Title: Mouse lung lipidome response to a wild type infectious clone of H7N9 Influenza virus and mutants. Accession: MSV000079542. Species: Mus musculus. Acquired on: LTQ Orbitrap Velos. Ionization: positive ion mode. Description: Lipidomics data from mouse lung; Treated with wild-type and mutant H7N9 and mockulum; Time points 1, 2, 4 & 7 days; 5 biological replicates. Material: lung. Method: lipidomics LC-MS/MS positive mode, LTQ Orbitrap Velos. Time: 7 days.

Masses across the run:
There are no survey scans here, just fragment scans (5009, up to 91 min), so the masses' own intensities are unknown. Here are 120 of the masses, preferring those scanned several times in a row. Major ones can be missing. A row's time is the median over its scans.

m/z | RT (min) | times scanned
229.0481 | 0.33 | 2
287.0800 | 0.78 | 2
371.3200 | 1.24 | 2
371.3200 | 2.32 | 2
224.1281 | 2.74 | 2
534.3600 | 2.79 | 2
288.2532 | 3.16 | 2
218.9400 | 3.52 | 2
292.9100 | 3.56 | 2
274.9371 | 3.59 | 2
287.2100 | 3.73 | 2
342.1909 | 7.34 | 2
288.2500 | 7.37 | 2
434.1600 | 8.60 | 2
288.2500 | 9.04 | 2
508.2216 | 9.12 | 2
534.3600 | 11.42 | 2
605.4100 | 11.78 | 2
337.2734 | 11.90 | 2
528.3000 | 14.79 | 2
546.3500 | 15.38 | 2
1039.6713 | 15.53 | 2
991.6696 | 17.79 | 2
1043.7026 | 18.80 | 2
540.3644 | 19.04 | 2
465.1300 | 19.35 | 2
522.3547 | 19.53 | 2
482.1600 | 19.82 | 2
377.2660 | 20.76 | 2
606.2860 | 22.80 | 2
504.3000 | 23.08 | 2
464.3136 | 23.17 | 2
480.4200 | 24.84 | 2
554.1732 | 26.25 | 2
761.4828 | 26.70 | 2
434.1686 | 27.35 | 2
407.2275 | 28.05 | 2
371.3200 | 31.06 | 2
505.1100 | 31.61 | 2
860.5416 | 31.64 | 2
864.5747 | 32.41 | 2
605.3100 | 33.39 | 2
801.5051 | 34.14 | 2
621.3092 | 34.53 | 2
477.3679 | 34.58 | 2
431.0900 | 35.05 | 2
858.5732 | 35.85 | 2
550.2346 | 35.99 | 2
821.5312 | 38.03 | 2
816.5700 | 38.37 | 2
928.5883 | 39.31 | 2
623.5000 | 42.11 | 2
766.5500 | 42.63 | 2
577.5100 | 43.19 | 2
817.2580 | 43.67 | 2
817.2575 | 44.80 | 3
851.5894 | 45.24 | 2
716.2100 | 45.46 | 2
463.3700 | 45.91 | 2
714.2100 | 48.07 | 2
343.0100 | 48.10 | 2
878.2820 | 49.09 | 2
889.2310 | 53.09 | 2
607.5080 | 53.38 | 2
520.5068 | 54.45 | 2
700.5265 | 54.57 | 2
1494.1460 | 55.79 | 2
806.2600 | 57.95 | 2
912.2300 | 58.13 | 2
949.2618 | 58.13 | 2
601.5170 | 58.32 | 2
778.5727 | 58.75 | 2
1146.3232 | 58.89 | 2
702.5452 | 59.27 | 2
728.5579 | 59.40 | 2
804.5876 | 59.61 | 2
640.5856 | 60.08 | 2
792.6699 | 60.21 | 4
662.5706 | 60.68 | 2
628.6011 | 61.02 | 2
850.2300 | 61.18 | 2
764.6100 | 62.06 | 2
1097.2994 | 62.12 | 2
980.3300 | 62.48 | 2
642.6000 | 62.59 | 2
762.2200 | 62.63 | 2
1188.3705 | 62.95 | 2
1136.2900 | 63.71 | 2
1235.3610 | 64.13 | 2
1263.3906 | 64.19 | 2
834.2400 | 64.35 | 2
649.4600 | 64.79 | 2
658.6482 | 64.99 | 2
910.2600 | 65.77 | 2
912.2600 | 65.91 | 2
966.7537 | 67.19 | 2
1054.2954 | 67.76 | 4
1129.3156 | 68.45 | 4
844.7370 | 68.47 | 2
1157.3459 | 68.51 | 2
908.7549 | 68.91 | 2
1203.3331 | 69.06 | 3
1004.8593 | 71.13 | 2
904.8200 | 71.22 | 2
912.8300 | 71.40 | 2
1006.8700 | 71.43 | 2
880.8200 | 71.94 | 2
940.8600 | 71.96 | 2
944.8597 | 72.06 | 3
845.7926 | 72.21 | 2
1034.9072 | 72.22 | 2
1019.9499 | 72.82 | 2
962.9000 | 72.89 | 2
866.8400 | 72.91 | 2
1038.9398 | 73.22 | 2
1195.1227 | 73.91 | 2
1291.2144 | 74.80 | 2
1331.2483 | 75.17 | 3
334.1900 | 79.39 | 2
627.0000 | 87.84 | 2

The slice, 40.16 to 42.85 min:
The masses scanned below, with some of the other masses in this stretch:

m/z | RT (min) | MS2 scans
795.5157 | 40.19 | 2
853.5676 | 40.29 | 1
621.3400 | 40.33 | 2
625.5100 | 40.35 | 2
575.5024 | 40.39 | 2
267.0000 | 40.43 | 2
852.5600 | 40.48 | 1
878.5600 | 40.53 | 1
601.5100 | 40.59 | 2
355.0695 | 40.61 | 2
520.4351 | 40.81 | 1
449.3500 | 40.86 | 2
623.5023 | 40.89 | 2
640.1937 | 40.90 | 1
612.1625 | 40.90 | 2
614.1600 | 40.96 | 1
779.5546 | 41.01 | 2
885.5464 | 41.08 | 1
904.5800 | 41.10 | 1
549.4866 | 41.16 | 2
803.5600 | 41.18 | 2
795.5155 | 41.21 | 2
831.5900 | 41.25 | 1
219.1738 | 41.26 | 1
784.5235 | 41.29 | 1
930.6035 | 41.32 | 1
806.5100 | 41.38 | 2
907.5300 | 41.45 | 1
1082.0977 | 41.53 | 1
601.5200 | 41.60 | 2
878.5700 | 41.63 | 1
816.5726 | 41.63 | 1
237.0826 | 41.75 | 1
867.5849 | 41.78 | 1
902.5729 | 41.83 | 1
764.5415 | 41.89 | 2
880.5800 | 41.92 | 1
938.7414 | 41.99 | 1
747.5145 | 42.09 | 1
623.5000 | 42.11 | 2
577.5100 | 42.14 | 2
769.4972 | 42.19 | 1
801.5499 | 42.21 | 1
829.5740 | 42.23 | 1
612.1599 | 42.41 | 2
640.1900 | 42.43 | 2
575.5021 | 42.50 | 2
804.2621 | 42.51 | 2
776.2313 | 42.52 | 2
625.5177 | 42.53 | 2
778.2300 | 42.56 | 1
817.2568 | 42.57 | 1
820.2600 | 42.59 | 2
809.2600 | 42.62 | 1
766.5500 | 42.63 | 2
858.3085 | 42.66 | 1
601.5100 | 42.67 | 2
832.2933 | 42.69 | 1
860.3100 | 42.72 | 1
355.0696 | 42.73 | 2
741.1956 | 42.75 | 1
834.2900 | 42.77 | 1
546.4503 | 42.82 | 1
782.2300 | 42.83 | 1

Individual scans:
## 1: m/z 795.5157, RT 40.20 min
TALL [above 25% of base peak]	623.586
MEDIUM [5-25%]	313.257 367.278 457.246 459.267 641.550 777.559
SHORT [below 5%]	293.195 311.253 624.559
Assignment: Composition C44H76O10P+; not identified further. This scan alone may not settle the call. Some main peaks are unassigned, so the spectrum may be mixed.

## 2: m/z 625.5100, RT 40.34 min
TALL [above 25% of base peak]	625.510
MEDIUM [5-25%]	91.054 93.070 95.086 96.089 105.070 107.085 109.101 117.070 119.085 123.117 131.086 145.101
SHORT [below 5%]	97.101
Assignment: Low-mass fragments fit 145.101 C11H13+, 131.086 C10H11+, 123.117 C9H15+, 119.085 C9H11+, 117.070 C9H9+, 109.101 C8H13+, 107.085 C8H11+, 105.070 C8H9+, 97.101 C7H13+, 95.086 C7H11+, 93.070 C7H9+, 91.054 C7H7+. Possible markers: 91.054 (benzyl or tropylium).

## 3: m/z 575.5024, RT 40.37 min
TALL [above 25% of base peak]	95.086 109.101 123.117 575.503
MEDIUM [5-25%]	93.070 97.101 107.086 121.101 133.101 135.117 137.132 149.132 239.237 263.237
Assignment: Ion formula probably C37H67O4+.
Assigned peaks:
93.070: C7H9+
95.086: C7H11+
97.101: C7H13+
107.086: C8H11+
109.101: C8H13+
121.101: C9H13+
123.117: C9H15+
133.101: C10H13+
135.117: C10H15+
137.132: C10H17+
149.132: C11H17+
239.237: C16H31O+
263.237: C18H31O+
575.503: precursor

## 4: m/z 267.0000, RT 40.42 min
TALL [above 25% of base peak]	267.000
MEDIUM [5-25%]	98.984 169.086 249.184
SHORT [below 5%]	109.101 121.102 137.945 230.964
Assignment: Unknown.

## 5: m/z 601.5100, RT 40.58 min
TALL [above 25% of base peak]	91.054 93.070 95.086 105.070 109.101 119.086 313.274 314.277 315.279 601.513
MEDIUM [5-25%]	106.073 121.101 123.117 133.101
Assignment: Low-mass fragments fit 133.101 C10H13+, 123.117 C9H15+, 121.101 C9H13+, 119.086 C9H11+, 109.101 C8H13+, 105.070 C8H9+, 95.086 C7H11+, 93.070 C7H9+, 91.054 C7H7+. Possible markers: 91.054 (benzyl or tropylium).

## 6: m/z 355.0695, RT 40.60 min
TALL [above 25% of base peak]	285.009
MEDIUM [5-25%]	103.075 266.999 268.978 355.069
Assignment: Reads as siloxane background ion.

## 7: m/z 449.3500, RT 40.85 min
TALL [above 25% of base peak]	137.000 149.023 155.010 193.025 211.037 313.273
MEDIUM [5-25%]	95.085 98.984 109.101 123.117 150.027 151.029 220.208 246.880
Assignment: Low-mass fragments fit 123.117 C9H15+, 109.101 C8H13+, 95.085 C7H11+.

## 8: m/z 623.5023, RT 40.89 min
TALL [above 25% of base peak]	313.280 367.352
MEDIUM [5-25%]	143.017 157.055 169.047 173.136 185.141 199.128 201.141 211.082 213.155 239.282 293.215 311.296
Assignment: Composition C41H67O4+; not identified further. This scan alone may not settle the call. Some main peaks are unassigned, so the spectrum may be mixed.

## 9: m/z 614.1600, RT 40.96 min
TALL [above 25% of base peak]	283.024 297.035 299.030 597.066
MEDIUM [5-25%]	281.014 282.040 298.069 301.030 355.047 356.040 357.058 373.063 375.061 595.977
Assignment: Reads as siloxane background ion. This scan alone may not settle the call.

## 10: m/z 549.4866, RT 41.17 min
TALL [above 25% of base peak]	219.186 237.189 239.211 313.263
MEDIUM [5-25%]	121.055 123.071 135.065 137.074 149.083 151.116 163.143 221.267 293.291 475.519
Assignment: Composition C35H65O4+; not identified further. This scan alone may not settle the call.

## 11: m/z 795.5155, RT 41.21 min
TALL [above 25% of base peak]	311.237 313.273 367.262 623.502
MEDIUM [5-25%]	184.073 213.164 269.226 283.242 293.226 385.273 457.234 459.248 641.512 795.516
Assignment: Ion C44H76O10P+, likely [M+H-H2O]+ of C44H77O11P; structure open. Class: Glycerophospholipids.
Assigned peaks:
213.164: C16H21+
269.226: C20H29+
283.242: C21H31+
293.226: C22H29+
311.237: C22H31O+
313.273: C19H37O3+
457.234: C23H38O7P+
795.516: precursor

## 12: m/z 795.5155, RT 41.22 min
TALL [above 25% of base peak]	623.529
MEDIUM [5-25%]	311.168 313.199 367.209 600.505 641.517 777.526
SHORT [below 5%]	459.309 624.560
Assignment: Ion C44H76O10P+, likely [M+H-H2O]+ of C44H77O11P; structure open. Class: Glycerophospholipids. This scan alone may not settle the call.
Assigned peaks:
641.517: C41H69O5+

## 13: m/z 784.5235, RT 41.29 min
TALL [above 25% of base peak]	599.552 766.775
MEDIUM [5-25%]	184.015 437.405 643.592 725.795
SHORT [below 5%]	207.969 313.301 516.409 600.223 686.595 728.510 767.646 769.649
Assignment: Ion formula probably C48H70N3O6+. This ion alone may not settle the call. Some main peaks are unassigned, so the spectrum may be mixed.

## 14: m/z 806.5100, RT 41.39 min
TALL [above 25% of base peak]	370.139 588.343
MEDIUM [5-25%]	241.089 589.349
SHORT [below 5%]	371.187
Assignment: Ion C48H69N3NaO6+, likely [M+Na]+ of C48H69N3O6; structure open. Class: Benzene and substituted derivatives. This scan alone may not settle the call.
Assigned peaks:
370.139: C19H20N3O5+
371.187: C22H27O5+

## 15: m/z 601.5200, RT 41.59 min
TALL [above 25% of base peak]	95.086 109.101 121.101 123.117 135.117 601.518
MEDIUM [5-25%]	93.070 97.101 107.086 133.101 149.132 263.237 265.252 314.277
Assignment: Ion C39H69O4+, likely [M+H-H2O]+ of C39H70O5; structure open.
Assigned peaks:
93.070: C7H9+
95.086: C7H11+
97.101: C7H13+
107.086: C8H11+
109.101: C8H13+
121.101: C9H13+
123.117: C9H15+
133.101: C10H13+
135.117: C10H15+
149.132: C11H17+
263.237: C18H31O+
265.252: C18H33O+
601.518: precursor

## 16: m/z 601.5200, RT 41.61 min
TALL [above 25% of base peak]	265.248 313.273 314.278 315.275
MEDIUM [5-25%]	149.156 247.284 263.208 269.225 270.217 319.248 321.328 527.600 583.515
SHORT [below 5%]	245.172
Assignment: Ion formula probably C39H69O4+. This scan alone may not settle the call. Some main peaks are unassigned, so the spectrum may be mixed.

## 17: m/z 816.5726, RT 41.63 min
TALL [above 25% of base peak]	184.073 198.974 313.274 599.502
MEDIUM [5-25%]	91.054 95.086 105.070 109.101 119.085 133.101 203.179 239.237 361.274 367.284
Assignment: Low-mass fragments fit 133.101 C10H13+, 119.085 C9H11+, 109.101 C8H13+, 105.070 C8H9+, 95.086 C7H11+, 91.054 C7H7+.

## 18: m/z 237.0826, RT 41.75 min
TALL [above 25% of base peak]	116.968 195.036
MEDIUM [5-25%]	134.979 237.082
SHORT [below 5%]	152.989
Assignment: Reads as inorganic or metal-containing ion.

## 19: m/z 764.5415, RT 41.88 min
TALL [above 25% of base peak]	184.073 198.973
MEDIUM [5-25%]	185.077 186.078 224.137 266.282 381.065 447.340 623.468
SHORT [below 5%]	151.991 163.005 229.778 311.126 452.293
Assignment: Likely the lipid PS 34:0 (C40H78NO10P, [M+H]+). This scan alone may not settle the call.
Assigned peaks:
184.073: C5H15NO4P+
623.468: C33H68O8P+

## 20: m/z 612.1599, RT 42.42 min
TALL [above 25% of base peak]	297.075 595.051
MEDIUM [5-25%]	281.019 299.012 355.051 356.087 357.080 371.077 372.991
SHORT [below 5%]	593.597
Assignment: Reads as siloxane background ion. This scan alone may not settle the call.

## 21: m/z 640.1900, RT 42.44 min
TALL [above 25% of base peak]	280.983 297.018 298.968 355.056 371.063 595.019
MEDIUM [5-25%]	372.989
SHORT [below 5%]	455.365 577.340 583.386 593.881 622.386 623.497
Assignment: Reads as siloxane background ion. This scan alone may not settle the call.

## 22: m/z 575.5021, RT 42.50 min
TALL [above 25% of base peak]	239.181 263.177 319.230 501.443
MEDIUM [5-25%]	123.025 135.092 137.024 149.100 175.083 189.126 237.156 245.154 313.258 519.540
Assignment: Composition C37H67O4+; not identified further. This scan alone may not settle the call.

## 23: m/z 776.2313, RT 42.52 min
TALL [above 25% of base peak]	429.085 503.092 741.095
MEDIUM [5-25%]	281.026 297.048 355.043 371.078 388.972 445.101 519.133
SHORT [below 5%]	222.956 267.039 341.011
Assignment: Reads as siloxane background ion. This scan alone may not settle the call.

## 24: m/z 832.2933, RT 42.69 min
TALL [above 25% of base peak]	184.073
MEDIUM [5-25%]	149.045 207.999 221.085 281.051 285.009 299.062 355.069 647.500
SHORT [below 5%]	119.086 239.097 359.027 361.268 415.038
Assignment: Reads as siloxane background ion.

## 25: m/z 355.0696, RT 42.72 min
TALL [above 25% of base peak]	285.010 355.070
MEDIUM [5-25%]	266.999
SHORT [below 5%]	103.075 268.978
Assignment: Reads as siloxane background ion.

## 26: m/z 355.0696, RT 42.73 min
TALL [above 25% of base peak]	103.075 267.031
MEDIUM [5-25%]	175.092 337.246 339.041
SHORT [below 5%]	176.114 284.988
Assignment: Reads as siloxane background ion. This scan alone may not settle the call.

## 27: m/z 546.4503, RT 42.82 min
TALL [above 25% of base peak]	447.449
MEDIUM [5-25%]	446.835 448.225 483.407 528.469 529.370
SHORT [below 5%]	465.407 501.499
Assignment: Ion formula probably C34H60NO4+. This scan alone may not settle the call. Some main peaks are unassigned, so the spectrum may be mixed.

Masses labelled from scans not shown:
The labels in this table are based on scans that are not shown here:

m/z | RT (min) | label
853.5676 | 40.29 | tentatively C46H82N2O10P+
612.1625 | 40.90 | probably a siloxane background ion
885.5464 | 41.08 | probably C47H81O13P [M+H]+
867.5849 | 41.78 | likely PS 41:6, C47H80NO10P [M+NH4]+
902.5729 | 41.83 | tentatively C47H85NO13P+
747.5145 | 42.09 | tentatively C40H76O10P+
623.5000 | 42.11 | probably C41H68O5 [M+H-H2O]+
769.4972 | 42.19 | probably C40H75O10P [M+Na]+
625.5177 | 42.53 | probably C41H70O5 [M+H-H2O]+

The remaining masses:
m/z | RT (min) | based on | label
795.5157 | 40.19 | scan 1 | probably C44H76O10P+ (the spectrum may be mixed)
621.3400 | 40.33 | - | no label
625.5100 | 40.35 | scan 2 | no label
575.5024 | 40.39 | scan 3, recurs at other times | tentatively C37H67O4+ (perhaps background, or a peak's tail)
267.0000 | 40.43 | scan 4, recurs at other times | no label (perhaps background, or a peak's tail)
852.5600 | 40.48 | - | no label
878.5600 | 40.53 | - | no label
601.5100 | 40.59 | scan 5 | no label
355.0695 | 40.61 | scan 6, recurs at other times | probably a siloxane background ion (perhaps background, or a peak's tail)
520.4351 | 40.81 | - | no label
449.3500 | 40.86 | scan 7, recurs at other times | no label (perhaps background, or a peak's tail)
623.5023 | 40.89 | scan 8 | probably C41H67O4+ (the spectrum may be mixed)
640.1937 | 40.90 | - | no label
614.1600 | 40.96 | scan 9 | probably a siloxane background ion
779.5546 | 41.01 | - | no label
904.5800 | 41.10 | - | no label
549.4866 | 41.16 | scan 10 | probably C35H65O4+
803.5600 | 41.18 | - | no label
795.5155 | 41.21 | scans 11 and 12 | probably C44H77O11P [M+H-H2O]+
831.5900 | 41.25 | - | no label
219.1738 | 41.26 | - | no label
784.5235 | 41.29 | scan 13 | tentatively C48H70N3O6+ (the spectrum may be mixed)
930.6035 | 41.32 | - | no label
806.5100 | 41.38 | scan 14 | probably C48H69N3O6 [M+Na]+
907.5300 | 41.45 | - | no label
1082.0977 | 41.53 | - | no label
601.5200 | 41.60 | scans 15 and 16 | probably C39H70O5 [M+H-H2O]+
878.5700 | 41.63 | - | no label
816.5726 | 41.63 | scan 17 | no label
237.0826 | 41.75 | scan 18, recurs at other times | probably an inorganic or metal-containing ion (perhaps background, or a peak's tail)
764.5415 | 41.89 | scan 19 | likely PS 34:0, C40H78NO10P [M+H]+
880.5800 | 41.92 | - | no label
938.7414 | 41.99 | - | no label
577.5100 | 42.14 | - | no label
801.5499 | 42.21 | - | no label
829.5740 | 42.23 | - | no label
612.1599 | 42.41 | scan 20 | probably a siloxane background ion
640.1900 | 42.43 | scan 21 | probably a siloxane background ion
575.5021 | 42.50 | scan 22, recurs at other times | probably C37H67O4+ (perhaps background, or a peak's tail)
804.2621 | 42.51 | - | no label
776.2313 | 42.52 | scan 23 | probably a siloxane background ion
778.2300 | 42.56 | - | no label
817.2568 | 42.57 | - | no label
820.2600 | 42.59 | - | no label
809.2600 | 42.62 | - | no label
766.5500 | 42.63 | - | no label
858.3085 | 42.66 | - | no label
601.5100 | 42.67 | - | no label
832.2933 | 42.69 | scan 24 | probably a siloxane background ion
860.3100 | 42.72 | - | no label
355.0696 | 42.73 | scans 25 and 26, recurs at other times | probably a siloxane background ion (perhaps background, or a peak's tail)
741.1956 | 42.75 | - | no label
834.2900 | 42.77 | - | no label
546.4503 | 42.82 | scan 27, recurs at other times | tentatively C34H60NO4+ (the spectrum may be mixed) (perhaps background, or a peak's tail)
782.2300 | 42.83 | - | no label